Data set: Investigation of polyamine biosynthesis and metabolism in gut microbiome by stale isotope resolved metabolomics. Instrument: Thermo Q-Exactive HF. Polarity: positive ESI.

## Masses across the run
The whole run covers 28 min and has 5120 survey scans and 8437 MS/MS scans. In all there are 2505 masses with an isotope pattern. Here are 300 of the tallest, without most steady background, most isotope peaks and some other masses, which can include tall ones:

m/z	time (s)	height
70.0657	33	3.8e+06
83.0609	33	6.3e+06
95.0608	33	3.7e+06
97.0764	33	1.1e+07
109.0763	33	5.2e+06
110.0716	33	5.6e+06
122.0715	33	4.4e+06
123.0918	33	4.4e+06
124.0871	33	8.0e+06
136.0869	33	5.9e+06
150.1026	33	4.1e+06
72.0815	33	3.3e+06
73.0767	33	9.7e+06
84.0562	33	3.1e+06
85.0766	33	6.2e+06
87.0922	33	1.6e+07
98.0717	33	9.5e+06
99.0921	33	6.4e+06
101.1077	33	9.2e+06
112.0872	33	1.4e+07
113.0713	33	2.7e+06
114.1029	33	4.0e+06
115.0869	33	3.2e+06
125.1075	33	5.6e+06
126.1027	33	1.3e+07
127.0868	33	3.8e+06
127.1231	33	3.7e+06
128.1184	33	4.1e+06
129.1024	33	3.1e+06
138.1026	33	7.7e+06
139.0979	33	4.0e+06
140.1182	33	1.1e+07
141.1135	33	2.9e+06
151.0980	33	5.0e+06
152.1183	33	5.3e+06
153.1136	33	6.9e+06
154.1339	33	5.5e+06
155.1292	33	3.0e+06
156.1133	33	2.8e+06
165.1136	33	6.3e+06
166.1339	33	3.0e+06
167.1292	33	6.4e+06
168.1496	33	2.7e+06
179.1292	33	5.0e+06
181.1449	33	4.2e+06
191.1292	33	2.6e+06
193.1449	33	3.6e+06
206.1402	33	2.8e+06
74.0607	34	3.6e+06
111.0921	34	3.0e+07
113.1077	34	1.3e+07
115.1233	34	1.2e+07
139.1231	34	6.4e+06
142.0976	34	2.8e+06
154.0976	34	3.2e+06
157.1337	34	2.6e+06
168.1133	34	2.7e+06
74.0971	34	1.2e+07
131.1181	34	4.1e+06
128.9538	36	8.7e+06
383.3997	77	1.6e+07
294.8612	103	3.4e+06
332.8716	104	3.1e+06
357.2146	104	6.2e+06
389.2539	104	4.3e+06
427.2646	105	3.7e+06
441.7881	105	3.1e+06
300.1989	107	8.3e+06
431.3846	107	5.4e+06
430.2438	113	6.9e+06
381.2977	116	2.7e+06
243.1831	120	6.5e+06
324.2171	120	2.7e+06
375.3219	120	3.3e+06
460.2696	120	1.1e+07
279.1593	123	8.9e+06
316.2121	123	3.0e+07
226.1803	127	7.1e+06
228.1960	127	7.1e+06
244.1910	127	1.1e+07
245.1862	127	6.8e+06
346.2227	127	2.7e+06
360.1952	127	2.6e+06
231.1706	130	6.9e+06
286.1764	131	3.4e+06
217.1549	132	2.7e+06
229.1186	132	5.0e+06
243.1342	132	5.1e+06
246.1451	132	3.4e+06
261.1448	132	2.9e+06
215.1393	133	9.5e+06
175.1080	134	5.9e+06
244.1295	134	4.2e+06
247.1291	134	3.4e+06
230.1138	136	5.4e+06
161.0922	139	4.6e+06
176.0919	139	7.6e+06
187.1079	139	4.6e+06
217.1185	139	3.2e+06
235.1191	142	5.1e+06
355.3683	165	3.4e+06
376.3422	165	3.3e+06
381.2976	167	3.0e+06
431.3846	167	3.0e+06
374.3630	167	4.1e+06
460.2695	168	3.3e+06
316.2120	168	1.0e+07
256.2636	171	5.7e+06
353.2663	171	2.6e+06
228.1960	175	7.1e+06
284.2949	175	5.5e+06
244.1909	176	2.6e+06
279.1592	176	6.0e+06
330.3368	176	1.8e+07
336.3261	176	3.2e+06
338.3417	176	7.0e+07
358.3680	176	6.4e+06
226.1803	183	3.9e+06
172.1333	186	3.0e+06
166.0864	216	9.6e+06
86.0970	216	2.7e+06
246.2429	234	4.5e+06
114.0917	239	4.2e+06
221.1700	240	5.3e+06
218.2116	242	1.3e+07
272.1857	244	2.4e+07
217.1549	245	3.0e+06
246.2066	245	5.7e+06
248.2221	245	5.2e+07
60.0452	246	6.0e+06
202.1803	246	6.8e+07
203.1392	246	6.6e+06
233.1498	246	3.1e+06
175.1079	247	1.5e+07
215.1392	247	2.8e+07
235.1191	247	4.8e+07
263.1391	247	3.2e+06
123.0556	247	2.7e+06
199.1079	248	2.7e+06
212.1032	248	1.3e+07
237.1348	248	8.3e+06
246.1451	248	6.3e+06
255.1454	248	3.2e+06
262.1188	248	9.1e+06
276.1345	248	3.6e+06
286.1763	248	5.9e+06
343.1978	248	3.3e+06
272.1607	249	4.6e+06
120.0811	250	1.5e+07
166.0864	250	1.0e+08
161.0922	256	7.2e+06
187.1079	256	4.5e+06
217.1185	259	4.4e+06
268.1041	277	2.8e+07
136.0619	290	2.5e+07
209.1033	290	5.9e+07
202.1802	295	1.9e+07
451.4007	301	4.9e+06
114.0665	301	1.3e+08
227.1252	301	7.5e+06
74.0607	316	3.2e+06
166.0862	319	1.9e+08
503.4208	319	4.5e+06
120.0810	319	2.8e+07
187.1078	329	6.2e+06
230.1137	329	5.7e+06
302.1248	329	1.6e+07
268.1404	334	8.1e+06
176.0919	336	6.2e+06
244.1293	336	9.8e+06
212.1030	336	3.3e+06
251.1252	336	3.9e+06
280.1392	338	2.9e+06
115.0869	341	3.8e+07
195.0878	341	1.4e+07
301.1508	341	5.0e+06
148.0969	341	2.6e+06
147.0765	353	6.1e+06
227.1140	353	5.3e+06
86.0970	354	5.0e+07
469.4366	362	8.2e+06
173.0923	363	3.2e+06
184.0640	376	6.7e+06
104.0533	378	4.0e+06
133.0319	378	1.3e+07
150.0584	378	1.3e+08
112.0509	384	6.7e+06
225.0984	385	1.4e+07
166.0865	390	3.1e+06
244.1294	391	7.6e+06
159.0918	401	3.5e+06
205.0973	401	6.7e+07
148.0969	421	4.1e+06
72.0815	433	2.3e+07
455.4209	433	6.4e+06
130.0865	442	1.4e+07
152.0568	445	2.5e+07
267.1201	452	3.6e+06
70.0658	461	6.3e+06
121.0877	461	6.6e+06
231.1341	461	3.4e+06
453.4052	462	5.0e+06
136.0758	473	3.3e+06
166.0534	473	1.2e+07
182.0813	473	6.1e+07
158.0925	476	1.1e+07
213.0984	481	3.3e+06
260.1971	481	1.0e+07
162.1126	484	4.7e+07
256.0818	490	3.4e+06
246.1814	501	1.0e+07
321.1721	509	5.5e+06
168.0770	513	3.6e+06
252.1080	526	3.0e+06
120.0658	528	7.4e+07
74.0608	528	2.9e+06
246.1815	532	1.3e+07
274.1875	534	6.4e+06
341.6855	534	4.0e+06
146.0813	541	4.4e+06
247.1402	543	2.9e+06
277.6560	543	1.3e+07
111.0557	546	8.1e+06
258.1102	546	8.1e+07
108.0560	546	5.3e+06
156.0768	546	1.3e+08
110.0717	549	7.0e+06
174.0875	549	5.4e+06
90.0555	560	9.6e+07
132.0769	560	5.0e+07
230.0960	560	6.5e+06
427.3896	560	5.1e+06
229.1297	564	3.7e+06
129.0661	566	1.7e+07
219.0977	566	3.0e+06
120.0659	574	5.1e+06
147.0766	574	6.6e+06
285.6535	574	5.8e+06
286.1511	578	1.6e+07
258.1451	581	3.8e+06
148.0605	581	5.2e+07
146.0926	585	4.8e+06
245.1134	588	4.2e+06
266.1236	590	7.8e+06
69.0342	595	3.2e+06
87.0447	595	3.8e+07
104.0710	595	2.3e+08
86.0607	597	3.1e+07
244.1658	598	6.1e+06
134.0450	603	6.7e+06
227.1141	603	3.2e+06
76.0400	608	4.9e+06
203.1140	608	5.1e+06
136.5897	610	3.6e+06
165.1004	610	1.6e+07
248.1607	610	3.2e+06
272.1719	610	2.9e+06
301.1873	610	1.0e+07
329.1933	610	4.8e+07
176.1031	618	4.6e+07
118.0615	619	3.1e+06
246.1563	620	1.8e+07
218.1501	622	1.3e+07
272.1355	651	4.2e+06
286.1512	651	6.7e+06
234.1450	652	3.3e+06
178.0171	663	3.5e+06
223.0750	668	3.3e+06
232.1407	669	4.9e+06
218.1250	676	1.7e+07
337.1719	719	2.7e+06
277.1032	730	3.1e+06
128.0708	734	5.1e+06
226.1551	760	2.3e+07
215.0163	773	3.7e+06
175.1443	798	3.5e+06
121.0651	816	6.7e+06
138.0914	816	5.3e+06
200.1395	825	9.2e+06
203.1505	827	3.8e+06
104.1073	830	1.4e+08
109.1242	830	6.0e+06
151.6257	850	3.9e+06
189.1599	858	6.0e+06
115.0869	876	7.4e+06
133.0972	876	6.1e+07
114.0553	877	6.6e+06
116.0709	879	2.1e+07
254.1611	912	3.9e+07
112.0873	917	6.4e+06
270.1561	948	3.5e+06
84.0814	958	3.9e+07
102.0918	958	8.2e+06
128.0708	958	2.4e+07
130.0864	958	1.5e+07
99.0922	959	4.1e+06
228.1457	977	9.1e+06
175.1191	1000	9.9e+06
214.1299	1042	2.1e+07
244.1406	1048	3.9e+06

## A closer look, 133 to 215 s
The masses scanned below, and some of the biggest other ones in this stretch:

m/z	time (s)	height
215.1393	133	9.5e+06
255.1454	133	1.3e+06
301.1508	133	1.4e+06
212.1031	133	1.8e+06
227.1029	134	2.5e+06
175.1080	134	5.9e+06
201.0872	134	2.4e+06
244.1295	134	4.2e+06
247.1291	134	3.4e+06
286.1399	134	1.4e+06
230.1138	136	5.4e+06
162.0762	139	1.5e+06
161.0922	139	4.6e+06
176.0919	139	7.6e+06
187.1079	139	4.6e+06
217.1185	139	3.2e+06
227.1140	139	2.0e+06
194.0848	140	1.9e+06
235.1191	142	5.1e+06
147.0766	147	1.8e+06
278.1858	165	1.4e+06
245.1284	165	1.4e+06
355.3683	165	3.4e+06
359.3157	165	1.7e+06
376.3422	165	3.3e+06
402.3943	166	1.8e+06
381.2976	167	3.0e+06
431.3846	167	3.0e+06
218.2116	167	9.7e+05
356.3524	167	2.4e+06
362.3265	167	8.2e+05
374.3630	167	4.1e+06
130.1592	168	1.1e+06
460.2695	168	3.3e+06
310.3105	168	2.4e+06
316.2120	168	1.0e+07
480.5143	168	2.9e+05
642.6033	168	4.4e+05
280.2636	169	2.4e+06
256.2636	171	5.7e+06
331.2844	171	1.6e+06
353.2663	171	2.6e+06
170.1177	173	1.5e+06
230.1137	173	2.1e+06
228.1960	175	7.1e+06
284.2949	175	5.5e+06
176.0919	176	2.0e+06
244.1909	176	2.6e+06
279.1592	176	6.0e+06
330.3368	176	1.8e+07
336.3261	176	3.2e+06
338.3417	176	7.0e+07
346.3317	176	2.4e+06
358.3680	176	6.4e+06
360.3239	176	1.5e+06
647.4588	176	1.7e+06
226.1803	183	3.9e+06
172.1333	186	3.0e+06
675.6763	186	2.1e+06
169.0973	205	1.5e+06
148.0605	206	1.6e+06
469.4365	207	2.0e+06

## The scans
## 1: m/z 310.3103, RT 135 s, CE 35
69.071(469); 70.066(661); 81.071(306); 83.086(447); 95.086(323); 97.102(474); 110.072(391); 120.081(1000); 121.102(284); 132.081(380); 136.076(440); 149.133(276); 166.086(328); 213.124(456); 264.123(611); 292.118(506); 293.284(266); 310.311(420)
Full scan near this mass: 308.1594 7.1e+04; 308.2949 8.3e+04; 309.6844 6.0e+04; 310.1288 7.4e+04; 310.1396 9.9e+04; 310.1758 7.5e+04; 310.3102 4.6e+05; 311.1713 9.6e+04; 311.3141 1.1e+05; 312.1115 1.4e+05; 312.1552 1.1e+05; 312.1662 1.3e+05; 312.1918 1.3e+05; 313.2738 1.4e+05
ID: Best ion formula, uncertain: C20H40NO+. (p = 0.77).
Fragment ions:
- m/z 310.311 C20H40NO+ (precursor)
- m/z 149.133 C11H17+
- m/z 121.102 C9H13+
- m/z 97.102 C7H13+
- m/z 95.086 C7H11+
- m/z 83.086 C6H11+
- m/z 81.071 C6H9+
- m/z 70.066 C4H8N+
- m/z 69.071 C5H9+

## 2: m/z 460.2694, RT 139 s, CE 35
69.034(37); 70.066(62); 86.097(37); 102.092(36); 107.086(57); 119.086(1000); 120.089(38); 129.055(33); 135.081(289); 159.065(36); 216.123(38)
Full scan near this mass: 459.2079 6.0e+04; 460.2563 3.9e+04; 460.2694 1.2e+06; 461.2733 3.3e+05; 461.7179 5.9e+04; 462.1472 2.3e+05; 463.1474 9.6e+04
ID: Tentative formulas, best first: C26H38NO6+, score 0.88. Under C26H38NO6+: assigned ions: 135.081 C9H11O+, 119.086 C9H11+, 107.086 C8H11+, 70.066 C4H8N+. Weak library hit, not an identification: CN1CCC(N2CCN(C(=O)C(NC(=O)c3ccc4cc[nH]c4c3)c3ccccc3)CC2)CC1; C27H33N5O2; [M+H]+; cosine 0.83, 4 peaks.

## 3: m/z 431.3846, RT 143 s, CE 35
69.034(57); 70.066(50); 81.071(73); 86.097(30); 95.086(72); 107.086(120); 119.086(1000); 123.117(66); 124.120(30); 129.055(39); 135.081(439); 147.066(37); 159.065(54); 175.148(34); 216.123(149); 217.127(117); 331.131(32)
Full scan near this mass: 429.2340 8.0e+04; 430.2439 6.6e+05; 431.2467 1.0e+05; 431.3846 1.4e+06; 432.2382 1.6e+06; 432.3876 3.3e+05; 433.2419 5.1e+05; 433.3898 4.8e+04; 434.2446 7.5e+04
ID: Tentative formulas, best first: C24H51N2O4+, score 0.80. Under C24H51N2O4+: peaks explained: 216.123 C10H18NO4+, 159.065 C7H11O4+, 135.081 C9H11O+, 123.117 C9H15+, 119.086 C9H11+, 107.086 C8H11+, 95.086 C7H11+, 81.071 C6H9+, 70.066 C4H8N+, 69.034 C4H5O+.

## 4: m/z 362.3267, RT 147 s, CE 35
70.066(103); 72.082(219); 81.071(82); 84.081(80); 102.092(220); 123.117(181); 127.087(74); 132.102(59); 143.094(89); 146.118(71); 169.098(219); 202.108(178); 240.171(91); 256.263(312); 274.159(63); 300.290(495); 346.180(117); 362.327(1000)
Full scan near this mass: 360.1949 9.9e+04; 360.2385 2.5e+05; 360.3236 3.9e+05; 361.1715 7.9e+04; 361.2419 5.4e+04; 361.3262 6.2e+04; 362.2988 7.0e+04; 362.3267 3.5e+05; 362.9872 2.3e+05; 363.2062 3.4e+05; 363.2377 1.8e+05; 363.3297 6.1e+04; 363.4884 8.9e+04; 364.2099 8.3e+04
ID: Best ion formula, uncertain: C20H44NO4+. (p = 0.81).
Fragment ions:
- m/z 362.327 C20H44NO4+ (precursor)
- m/z 300.290 C18H38NO2+
- m/z 146.118 C7H16NO2+
- m/z 132.102 C6H14NO2+
- m/z 123.117 C9H15+
- m/z 102.092 C5H12NO+
- m/z 84.081 C5H10N+
- m/z 81.071 C6H9+
- m/z 72.082 C4H10N+
- m/z 70.066 C4H8N+

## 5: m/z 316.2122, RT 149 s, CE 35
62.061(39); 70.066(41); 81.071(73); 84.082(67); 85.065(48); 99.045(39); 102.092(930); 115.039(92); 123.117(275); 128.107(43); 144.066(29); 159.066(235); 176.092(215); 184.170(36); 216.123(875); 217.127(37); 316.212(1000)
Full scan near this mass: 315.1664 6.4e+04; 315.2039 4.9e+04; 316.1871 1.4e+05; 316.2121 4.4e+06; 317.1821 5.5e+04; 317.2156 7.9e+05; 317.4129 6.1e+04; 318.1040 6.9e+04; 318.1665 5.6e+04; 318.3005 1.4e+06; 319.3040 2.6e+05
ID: [M+H]+ of C16H29NO5; best candidate, uncertain: COC(=O)CCC(=O)OCCN1C(C)(C)CC(O)CC1(C)C. (p = 0.62).
Candidates for C16H29NO5 [M+H]+, with the chance of each:
- COC(=O)CCC(=O)OCCN1C(C)(C)CC(O)CC1(C)C, p=0.62
- C=C(CC(=O)OC)OOCCN1C(C)(C)CC(O)CC1(C)C, p=0.07
- COC(=O)CCC(=O)OCCN1C(C)(C)CCC(O)C1(C)C, p=0.05
- something else, p=0.26
Fragment ions:
- m/z 316.212 C16H30NO5+ (precursor)
- m/z 216.123 C10H18NO4+
- m/z 176.092 C7H14NO4+
- m/z 159.066 C7H11O4+
- m/z 128.107 C7H14NO+
- m/z 123.117 C9H15+
- m/z 115.039 C5H7O3+
- m/z 102.092 C5H12NO+
- m/z 99.045 C5H7O2+
- m/z 85.065 C5H9O+
- m/z 84.082 C5H10N+
- m/z 81.071 C6H9+
- m/z 70.066 C4H8N+
- m/z 62.061 C2H8NO+

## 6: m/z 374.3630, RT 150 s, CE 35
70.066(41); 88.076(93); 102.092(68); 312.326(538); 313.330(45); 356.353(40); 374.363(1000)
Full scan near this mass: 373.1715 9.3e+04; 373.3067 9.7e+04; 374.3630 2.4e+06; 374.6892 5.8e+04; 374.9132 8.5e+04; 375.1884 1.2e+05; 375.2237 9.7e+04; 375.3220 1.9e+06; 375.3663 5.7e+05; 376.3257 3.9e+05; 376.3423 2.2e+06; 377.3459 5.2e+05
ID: Tentatively 2-[hexadecyl-[2-(2-hydroxyethoxy)ethyl]amino]ethanol, CCCCCCCCCCCCCCCCN(CCO)CCOCCO or a related isomer (C22H47NO3, [M+H]+). (p = 0.61).
Fragment ions:
- m/z 374.363 C22H48NO3+ (precursor)
- m/z 356.353 C22H46NO2+
- m/z 312.326 C20H42NO+
- m/z 102.092 C5H12NO+
- m/z 88.076 C4H10NO+
- m/z 70.066 C4H8N+

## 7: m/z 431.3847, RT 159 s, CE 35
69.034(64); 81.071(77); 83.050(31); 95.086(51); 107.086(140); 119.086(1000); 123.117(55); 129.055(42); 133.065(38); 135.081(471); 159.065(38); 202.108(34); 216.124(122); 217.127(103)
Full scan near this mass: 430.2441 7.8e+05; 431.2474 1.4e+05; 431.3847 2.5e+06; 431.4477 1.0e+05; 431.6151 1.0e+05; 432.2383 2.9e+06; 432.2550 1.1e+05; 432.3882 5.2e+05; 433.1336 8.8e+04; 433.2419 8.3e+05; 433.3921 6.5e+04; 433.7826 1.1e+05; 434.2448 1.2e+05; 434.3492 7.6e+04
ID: Tentative formulas, best first: C24H51N2O4+, score 0.79. Under C24H51N2O4+: fragments: 216.124 C10H18NO4+, 135.081 C9H11O+, 129.055 C6H9O3+, 123.117 C9H15+, 119.086 C9H11+, 107.086 C8H11+, 95.086 C7H11+, 81.071 C6H9+, 69.034 C4H5O+.

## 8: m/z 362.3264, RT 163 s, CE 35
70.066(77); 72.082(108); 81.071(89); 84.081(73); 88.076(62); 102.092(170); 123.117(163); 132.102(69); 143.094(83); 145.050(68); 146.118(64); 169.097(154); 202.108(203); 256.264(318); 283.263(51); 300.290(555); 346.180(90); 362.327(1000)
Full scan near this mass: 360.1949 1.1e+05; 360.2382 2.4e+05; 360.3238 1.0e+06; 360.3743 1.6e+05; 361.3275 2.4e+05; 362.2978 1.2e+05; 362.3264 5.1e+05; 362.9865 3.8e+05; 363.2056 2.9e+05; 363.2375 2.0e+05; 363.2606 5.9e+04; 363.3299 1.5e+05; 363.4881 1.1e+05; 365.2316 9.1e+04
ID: Best ion formula, uncertain: C20H44NO4+. (p = 0.81).
Fragment ions:
- m/z 362.327 C20H44NO4+ (precursor)
- m/z 300.290 C18H38NO2+
- m/z 256.264 C16H34NO+
- m/z 146.118 C7H16NO2+
- m/z 132.102 C6H14NO2+
- m/z 123.117 C9H15+
- m/z 102.092 C5H12NO+
- m/z 88.076 C4H10NO+
- m/z 84.081 C5H10N+
- m/z 81.071 C6H9+
- m/z 72.082 C4H10N+
- m/z 70.066 C4H8N+

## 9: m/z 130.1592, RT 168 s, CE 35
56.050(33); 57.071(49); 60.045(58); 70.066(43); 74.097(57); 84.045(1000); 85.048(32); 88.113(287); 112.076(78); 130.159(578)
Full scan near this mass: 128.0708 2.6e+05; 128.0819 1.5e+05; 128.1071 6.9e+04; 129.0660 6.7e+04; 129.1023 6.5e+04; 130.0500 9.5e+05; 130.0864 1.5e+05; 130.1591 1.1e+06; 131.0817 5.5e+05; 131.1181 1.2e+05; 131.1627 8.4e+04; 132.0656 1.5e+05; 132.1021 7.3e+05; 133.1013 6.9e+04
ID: The ion is C8H20N+. The spectrum may be mixed.

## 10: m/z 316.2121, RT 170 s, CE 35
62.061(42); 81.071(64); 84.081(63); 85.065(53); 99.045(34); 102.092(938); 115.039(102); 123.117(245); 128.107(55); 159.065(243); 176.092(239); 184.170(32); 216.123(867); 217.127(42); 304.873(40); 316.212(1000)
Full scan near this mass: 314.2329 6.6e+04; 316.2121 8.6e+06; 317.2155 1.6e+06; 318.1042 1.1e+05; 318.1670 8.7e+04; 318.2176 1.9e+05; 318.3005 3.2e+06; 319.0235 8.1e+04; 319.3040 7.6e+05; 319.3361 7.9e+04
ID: [M+H]+ of C16H29NO5; best candidate, uncertain: COC(=O)CCC(=O)OCCN1C(C)(C)CC(O)CC1(C)C. (p = 0.62). Class: Fatty Acyls.
Candidates for C16H29NO5 [M+H]+, with the chance of each:
- COC(=O)CCC(=O)OCCN1C(C)(C)CC(O)CC1(C)C, p=0.62
- C=C(CC(=O)OC)OOCCN1C(C)(C)CC(O)CC1(C)C, p=0.07
- COC(=O)CCC(=O)OCCN1C(C)(C)CCC(O)C1(C)C, p=0.05
- something else, p=0.26
Fragment ions:
- m/z 316.212 C16H30NO5+ (precursor)
- m/z 216.123 C10H18NO4+
- m/z 176.092 C7H14NO4+
- m/z 159.065 C7H11O4+
- m/z 128.107 C7H14NO+
- m/z 123.117 C9H15+
- m/z 115.039 C5H7O3+
- m/z 102.092 C5H12NO+
- m/z 85.065 C5H9O+
- m/z 84.081 C5H10N+
- m/z 81.071 C6H9+
- m/z 62.061 C2H8NO+

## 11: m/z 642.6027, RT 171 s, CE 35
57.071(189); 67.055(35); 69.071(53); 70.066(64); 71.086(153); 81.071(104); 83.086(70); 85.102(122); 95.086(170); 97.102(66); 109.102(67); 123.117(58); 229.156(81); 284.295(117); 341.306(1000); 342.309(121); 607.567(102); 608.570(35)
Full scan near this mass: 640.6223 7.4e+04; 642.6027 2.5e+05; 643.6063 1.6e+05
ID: Best ion formula, uncertain: C39H80NO5+.
Fragment ions:
- m/z 607.567 C39H75O4+
- m/z 341.306 C21H41O3+
- m/z 123.117 C9H15+
- m/z 109.102 C8H13+
- m/z 97.102 C7H13+
- m/z 95.086 C7H11+
- m/z 85.102 C6H13+
- m/z 83.086 C6H11+
- m/z 81.071 C6H9+
- m/z 71.086 C5H11+
- m/z 69.071 C5H9+
- m/z 57.071 C4H9+

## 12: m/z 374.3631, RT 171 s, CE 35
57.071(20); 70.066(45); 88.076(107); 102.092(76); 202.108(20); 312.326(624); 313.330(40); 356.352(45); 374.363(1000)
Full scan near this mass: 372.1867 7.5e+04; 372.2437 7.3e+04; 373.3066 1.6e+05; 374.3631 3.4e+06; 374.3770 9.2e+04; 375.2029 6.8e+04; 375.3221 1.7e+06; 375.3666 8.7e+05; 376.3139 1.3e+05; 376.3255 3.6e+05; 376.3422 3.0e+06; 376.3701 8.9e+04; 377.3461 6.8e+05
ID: Tentatively 2-[hexadecyl-[2-(2-hydroxyethoxy)ethyl]amino]ethanol, CCCCCCCCCCCCCCCCN(CCO)CCOCCO or a related isomer (C22H47NO3, [M+H]+). (p = 0.61).
Fragment ions:
- m/z 374.363 C22H48NO3+ (precursor)
- m/z 312.326 C20H42NO+
- m/z 102.092 C5H12NO+
- m/z 88.076 C4H10NO+
- m/z 70.066 C4H8N+

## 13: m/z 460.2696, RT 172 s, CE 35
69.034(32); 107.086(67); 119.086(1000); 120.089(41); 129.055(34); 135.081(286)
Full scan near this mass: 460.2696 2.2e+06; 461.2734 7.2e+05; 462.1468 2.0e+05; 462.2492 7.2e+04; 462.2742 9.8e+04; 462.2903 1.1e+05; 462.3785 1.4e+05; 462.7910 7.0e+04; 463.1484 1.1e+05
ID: Best ion formula, uncertain: C26H38NO6+. A better scan would help confirm this. (p = 0.80).
Fragment ions:
- m/z 135.081 C9H11O+
- m/z 119.086 C9H11+
- m/z 107.086 C8H11+

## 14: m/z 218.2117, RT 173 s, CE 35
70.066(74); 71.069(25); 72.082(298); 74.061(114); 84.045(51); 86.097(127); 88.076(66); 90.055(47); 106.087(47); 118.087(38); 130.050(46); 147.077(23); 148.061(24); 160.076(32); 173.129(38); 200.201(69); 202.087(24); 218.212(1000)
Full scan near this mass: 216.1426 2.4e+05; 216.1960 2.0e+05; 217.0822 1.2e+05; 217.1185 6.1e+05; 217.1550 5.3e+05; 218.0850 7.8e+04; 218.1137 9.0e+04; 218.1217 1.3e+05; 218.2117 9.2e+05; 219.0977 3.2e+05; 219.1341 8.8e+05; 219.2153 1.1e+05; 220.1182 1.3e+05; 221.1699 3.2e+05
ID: The ion is C12H28NO2+. (p = 0.99).
Fragment ions:
- m/z 218.212 C12H28NO2+ (precursor)
- m/z 200.201 C12H26NO+
- m/z 118.087 C5H12NO2+
- m/z 106.087 C4H12NO2+
- m/z 90.055 C3H8NO2+
- m/z 88.076 C4H10NO+
- m/z 86.097 C5H12N+
- m/z 74.061 C3H8NO+
- m/z 72.082 C4H10N+
- m/z 70.066 C4H8N+

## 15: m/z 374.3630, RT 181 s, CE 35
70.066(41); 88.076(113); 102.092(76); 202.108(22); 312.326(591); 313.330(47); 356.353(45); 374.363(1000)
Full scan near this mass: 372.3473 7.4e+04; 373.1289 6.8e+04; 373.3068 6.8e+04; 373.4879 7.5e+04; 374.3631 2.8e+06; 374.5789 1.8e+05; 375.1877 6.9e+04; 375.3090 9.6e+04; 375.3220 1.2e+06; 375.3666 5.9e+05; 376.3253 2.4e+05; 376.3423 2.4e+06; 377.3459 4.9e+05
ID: The ion is C22H48NO3+.

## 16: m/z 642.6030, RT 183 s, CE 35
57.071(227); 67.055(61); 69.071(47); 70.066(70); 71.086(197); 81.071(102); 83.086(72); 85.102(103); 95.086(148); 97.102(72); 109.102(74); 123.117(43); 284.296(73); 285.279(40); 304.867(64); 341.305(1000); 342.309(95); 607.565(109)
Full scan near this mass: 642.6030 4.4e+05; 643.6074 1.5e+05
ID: Best ion formula, uncertain: C39H80NO5+.
Fragment ions:
- m/z 341.305 C21H41O3+
- m/z 284.296 C18H38NO+
- m/z 123.117 C9H15+
- m/z 109.102 C8H13+
- m/z 97.102 C7H13+
- m/z 95.086 C7H11+
- m/z 85.102 C6H13+
- m/z 83.086 C6H11+
- m/z 81.071 C6H9+
- m/z 71.086 C5H11+
- m/z 69.071 C5H9+
- m/z 67.055 C5H7+
- m/z 57.071 C4H9+

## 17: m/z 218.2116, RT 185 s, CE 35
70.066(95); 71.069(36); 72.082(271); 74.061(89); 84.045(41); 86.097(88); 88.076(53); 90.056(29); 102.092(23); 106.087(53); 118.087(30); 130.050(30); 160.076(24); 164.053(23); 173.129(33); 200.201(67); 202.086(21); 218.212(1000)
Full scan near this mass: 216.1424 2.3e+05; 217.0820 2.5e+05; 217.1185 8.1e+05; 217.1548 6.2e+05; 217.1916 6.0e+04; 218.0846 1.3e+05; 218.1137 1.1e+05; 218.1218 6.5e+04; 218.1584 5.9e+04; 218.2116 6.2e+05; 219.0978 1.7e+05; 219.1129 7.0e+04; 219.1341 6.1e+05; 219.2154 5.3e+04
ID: The ion is C12H28NO2+. (p = 0.99).
Fragment ions:
- m/z 218.212 C12H28NO2+ (precursor)
- m/z 200.201 C12H26NO+
- m/z 118.087 C5H12NO2+
- m/z 106.087 C4H12NO2+
- m/z 102.092 C5H12NO+
- m/z 90.056 C3H8NO2+
- m/z 88.076 C4H10NO+
- m/z 86.097 C5H12N+
- m/z 74.061 C3H8NO+
- m/z 72.082 C4H10N+
- m/z 70.066 C4H8N+

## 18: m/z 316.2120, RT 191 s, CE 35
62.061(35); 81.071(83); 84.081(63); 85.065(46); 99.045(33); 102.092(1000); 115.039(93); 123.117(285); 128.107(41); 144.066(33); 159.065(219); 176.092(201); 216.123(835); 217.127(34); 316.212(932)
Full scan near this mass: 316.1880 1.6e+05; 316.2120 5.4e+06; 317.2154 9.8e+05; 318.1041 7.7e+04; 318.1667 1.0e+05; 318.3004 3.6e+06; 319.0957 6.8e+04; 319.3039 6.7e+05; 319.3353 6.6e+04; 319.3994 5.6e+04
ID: [M+H]+ of C16H29NO5; best candidate, uncertain: COC(=O)CCC(=O)OCCN1C(C)(C)CC(O)CC1(C)C. (p = 0.62).
Candidates for C16H29NO5 [M+H]+, with the chance of each:
- COC(=O)CCC(=O)OCCN1C(C)(C)CC(O)CC1(C)C, p=0.62
- C=C(CC(=O)OC)OOCCN1C(C)(C)CC(O)CC1(C)C, p=0.07
- COC(=O)CCC(=O)OCCN1C(C)(C)CCC(O)C1(C)C, p=0.05
- something else, p=0.26
Fragment ions:
- m/z 316.212 C16H30NO5+ (precursor)
- m/z 216.123 C10H18NO4+
- m/z 176.092 C7H14NO4+
- m/z 159.065 C7H11O4+
- m/z 128.107 C7H14NO+
- m/z 123.117 C9H15+
- m/z 115.039 C5H7O3+
- m/z 102.092 C5H12NO+
- m/z 85.065 C5H9O+
- m/z 84.081 C5H10N+
- m/z 81.071 C6H9+

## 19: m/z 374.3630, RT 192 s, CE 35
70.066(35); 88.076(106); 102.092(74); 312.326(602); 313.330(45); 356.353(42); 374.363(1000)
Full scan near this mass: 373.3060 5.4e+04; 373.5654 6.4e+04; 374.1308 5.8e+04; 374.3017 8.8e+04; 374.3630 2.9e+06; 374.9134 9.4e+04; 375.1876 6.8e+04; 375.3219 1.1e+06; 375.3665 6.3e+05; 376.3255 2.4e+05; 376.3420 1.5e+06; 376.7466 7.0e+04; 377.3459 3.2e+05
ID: Tentatively 2-[hexadecyl-[2-(2-hydroxyethoxy)ethyl]amino]ethanol, CCCCCCCCCCCCCCCCN(CCO)CCOCCO or a related isomer (C22H47NO3, [M+H]+). (p = 0.61).
Fragment ions:
- m/z 374.363 C22H48NO3+ (precursor)
- m/z 356.353 C22H46NO2+
- m/z 312.326 C20H42NO+
- m/z 102.092 C5H12NO+
- m/z 88.076 C4H10NO+
- m/z 70.066 C4H8N+

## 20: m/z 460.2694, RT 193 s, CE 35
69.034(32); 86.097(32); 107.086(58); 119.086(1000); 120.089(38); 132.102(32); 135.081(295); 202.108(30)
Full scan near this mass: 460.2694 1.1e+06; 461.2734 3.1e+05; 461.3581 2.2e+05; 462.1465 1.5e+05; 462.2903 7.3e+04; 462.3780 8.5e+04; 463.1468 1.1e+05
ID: Tentative formulas, best first: C26H38NO6+, score 0.89. Under C26H38NO6+: fragments: 135.081 C9H11O+, 119.086 C9H11+, 107.086 C8H11+. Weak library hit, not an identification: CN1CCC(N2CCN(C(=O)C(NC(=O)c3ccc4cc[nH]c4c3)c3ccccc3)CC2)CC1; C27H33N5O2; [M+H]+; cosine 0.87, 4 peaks.

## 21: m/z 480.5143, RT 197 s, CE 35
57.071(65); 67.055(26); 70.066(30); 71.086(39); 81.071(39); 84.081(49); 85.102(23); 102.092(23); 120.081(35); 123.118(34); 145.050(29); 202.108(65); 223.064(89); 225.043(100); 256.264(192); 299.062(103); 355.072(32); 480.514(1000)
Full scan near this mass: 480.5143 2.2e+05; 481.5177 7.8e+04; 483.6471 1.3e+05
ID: Best ion formula, uncertain: C32H66NO+.

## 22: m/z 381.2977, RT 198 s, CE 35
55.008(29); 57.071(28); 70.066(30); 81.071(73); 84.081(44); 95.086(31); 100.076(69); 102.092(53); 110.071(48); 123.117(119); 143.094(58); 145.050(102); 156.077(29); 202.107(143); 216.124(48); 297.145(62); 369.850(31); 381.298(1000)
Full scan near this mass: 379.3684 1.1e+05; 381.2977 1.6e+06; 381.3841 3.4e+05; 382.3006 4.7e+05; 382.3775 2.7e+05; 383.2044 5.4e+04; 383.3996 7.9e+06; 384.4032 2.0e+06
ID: By mass alone: 156.077 C6H10N3O2+, 123.117 C9H15+, 110.071 C5H8N3+, 102.092 C5H12NO+, 100.076 C5H10NO+, 95.086 C7H11+, 84.081 C5H10N+, 81.071 C6H9+, 57.071 C4H9+.

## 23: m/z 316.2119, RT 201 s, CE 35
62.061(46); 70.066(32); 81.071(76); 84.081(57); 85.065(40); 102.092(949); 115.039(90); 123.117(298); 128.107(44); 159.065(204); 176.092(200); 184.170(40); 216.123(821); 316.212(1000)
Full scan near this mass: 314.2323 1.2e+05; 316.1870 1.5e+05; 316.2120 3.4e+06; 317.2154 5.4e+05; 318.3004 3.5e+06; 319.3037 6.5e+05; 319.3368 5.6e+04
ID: [M+H]+ of C16H29NO5; best candidate, uncertain: COC(=O)CCC(=O)OCCN1C(C)(C)CC(O)CC1(C)C. (p = 0.62). Class: Fatty Acyls.
Candidates for C16H29NO5 [M+H]+, with the chance of each:
- COC(=O)CCC(=O)OCCN1C(C)(C)CC(O)CC1(C)C, p=0.62
- C=C(CC(=O)OC)OOCCN1C(C)(C)CC(O)CC1(C)C, p=0.07
- COC(=O)CCC(=O)OCCN1C(C)(C)CCC(O)C1(C)C, p=0.05
- something else, p=0.26
Fragment ions:
- m/z 316.212 C16H30NO5+ (precursor)
- m/z 216.123 C10H18NO4+
- m/z 184.170 C11H22NO+
- m/z 176.092 C7H14NO4+
- m/z 159.065 C7H11O4+
- m/z 128.107 C7H14NO+
- m/z 123.117 C9H15+
- m/z 115.039 C5H7O3+
- m/z 102.092 C5H12NO+
- m/z 85.065 C5H9O+
- m/z 84.081 C5H10N+
- m/z 81.071 C6H9+
- m/z 62.061 C2H8NO+

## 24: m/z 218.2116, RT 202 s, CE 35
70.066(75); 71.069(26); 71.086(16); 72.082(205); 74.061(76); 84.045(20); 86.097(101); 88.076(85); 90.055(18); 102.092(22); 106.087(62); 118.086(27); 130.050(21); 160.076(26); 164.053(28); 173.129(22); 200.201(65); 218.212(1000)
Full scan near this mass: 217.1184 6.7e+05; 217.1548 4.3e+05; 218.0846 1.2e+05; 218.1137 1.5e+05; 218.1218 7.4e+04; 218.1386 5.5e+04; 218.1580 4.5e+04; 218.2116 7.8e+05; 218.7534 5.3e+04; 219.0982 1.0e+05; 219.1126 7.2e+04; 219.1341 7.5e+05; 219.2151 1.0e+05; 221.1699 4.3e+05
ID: The ion is C12H28NO2+. (p = 0.99).
Fragment ions:
- m/z 218.212 C12H28NO2+ (precursor)
- m/z 200.201 C12H26NO+
- m/z 118.086 C5H12NO2+
- m/z 106.087 C4H12NO2+
- m/z 102.092 C5H12NO+
- m/z 90.055 C3H8NO2+
- m/z 88.076 C4H10NO+
- m/z 86.097 C5H12N+
- m/z 74.061 C3H8NO+
- m/z 72.082 C4H10N+
- m/z 71.086 C5H11+
- m/z 70.066 C4H8N+

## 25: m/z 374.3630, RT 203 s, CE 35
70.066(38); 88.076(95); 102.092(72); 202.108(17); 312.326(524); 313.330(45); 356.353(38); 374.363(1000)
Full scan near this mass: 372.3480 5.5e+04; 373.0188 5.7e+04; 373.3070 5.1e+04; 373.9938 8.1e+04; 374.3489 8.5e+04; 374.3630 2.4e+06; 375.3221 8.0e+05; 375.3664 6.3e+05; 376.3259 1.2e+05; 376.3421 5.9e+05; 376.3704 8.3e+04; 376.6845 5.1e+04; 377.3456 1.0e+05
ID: The ion is C22H48NO3+.

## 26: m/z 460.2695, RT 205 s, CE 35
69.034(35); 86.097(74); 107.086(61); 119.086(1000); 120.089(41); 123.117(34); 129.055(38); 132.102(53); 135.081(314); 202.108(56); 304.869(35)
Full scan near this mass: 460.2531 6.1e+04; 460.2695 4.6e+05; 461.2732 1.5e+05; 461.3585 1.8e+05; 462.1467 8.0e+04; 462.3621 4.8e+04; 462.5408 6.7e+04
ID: Tentative formulas, best first: C26H38NO6+, score 0.88. Under C26H38NO6+: assigned product ions: 202.108 C9H16NO4+, 135.081 C9H11O+, 132.102 C6H14NO2+, 119.086 C9H11+, 107.086 C8H11+, 86.097 C5H12N+. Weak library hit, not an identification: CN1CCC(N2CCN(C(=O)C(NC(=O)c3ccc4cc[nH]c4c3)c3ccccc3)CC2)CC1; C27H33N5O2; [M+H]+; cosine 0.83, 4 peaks.

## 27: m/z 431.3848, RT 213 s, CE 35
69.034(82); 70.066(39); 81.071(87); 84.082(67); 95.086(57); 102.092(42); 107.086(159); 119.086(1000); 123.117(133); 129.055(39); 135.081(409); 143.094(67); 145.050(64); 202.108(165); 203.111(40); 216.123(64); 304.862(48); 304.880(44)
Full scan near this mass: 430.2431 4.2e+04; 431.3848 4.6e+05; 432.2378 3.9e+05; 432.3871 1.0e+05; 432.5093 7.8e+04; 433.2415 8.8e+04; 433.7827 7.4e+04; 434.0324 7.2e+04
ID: Tentative formulas, best first: C24H51N2O4+, score 0.80. Under C24H51N2O4+: assigned ions: 216.123 C10H18NO4+, 202.108 C9H16NO4+, 145.050 C6H9O4+, 135.081 C9H11O+, 123.117 C9H15+, 119.086 C9H11+, 107.086 C8H11+, 102.092 C5H12NO+, 95.086 C7H11+, 84.082 C5H10N+, 81.071 C6H9+, 69.034 C4H5O+.

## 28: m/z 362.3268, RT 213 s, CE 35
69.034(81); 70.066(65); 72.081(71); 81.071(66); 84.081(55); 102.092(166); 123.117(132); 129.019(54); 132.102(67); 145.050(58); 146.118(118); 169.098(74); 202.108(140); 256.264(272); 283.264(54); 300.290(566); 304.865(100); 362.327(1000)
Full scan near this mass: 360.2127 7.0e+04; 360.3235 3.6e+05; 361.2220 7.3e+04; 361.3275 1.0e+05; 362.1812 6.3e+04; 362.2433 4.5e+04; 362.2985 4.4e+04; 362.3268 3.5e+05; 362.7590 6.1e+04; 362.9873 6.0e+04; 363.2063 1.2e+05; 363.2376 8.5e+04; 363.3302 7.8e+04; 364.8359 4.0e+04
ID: Best ion formula, uncertain: C20H44NO4+. (p = 0.81).
Fragment ions:
- m/z 362.327 C20H44NO4+ (precursor)
- m/z 300.290 C18H38NO2+
- m/z 283.264 C18H35O2+
- m/z 256.264 C16H34NO+
- m/z 146.118 C7H16NO2+
- m/z 132.102 C6H14NO2+
- m/z 123.117 C9H15+
- m/z 102.092 C5H12NO+
- m/z 84.081 C5H10N+
- m/z 81.071 C6H9+
- m/z 72.081 C4H10N+
- m/z 70.066 C4H8N+
- m/z 69.034 C4H5O+

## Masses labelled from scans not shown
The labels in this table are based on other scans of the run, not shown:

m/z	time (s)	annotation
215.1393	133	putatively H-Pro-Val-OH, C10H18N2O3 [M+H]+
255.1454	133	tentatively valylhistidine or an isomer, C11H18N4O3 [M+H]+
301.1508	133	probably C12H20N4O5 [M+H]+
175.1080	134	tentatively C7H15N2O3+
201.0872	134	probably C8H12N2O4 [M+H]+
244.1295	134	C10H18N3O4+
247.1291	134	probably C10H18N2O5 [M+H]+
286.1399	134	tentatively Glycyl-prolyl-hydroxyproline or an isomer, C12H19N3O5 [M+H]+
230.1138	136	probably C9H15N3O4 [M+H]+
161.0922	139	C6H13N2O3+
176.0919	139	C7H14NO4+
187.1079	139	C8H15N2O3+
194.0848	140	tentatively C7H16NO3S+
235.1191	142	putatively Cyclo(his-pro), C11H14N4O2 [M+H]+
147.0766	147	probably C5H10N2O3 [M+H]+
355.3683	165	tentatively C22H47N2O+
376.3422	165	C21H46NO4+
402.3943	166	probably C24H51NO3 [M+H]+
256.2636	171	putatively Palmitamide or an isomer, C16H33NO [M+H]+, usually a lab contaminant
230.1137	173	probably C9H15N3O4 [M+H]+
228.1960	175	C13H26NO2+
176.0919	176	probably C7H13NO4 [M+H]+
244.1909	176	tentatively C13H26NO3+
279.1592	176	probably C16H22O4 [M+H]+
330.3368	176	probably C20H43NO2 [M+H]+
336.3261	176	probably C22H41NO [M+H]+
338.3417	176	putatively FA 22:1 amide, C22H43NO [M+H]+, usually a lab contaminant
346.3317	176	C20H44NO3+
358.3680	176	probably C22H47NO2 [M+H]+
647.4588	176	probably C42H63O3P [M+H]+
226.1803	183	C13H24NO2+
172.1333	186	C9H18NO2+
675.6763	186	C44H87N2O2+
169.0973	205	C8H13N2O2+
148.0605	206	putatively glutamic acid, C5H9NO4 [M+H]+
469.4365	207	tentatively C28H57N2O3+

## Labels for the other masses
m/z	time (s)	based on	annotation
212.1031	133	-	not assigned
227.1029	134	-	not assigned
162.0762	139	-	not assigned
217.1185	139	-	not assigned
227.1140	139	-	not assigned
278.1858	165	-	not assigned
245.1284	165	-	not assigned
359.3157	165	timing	probably [M+H]+ of the molecule that gives 376.3422 (C21H42O4)
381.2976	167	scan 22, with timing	probably [M+Na]+ of the molecule that gives 376.3422 (C21H42O4)
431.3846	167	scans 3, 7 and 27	not assigned
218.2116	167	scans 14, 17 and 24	C12H28NO2+
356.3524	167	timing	probably [M+H-H2O]+ of the molecule that gives 374.3630 (C22H47NO3), usually a lab contaminant
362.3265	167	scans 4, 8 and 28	tentatively C20H44NO4+
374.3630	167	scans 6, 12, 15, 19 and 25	tentatively 2-[hexadecyl-[2-(2-hydroxyethoxy)ethyl]amino]ethanol or an isomer, C22H47NO3 [M+H]+, usually a lab contaminant
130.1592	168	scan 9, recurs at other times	probably C8H20N+ (the spectrum may be mixed) (perhaps background, or a peak's tail)
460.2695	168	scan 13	tentatively C26H38NO6+
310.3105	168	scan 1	tentatively C20H40NO+
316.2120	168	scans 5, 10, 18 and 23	tentatively COC(=O)CCC(=O)OCCN1C(C)(C)CC(O)CC1(C)C, C16H29NO5 [M+H]+, usually a lab contaminant
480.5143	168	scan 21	tentatively C32H66NO+
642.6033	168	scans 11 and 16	tentatively C39H80NO5+
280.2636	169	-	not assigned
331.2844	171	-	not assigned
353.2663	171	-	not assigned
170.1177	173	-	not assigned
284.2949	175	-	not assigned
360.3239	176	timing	probably [M+Na]+ of the molecule that gives 338.3417 (putatively FA 22:1 amide), usually a lab contaminant

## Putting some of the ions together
- At 165 s, 3 masses probably come from one molecule, C21H42O4: 376.3422 [M+NH4]+, 359.3157 [M+H]+ and 381.2976 [M+Na]+.
- At 167 s, 2 masses probably come from one molecule, tentatively 2-[hexadecyl-[2-(2-hydroxyethoxy)ethyl]amino]ethanol or an isomer (C22H47NO3), usually a lab contaminant: 374.3630 [M+H]+ and 356.3524 [M+H-H2O]+.
- At 176 s, 2 masses probably come from one molecule, putatively FA 22:1 amide (C22H43NO), usually a lab contaminant: 338.3417 [M+H]+ and 360.3239 [M+Na]+.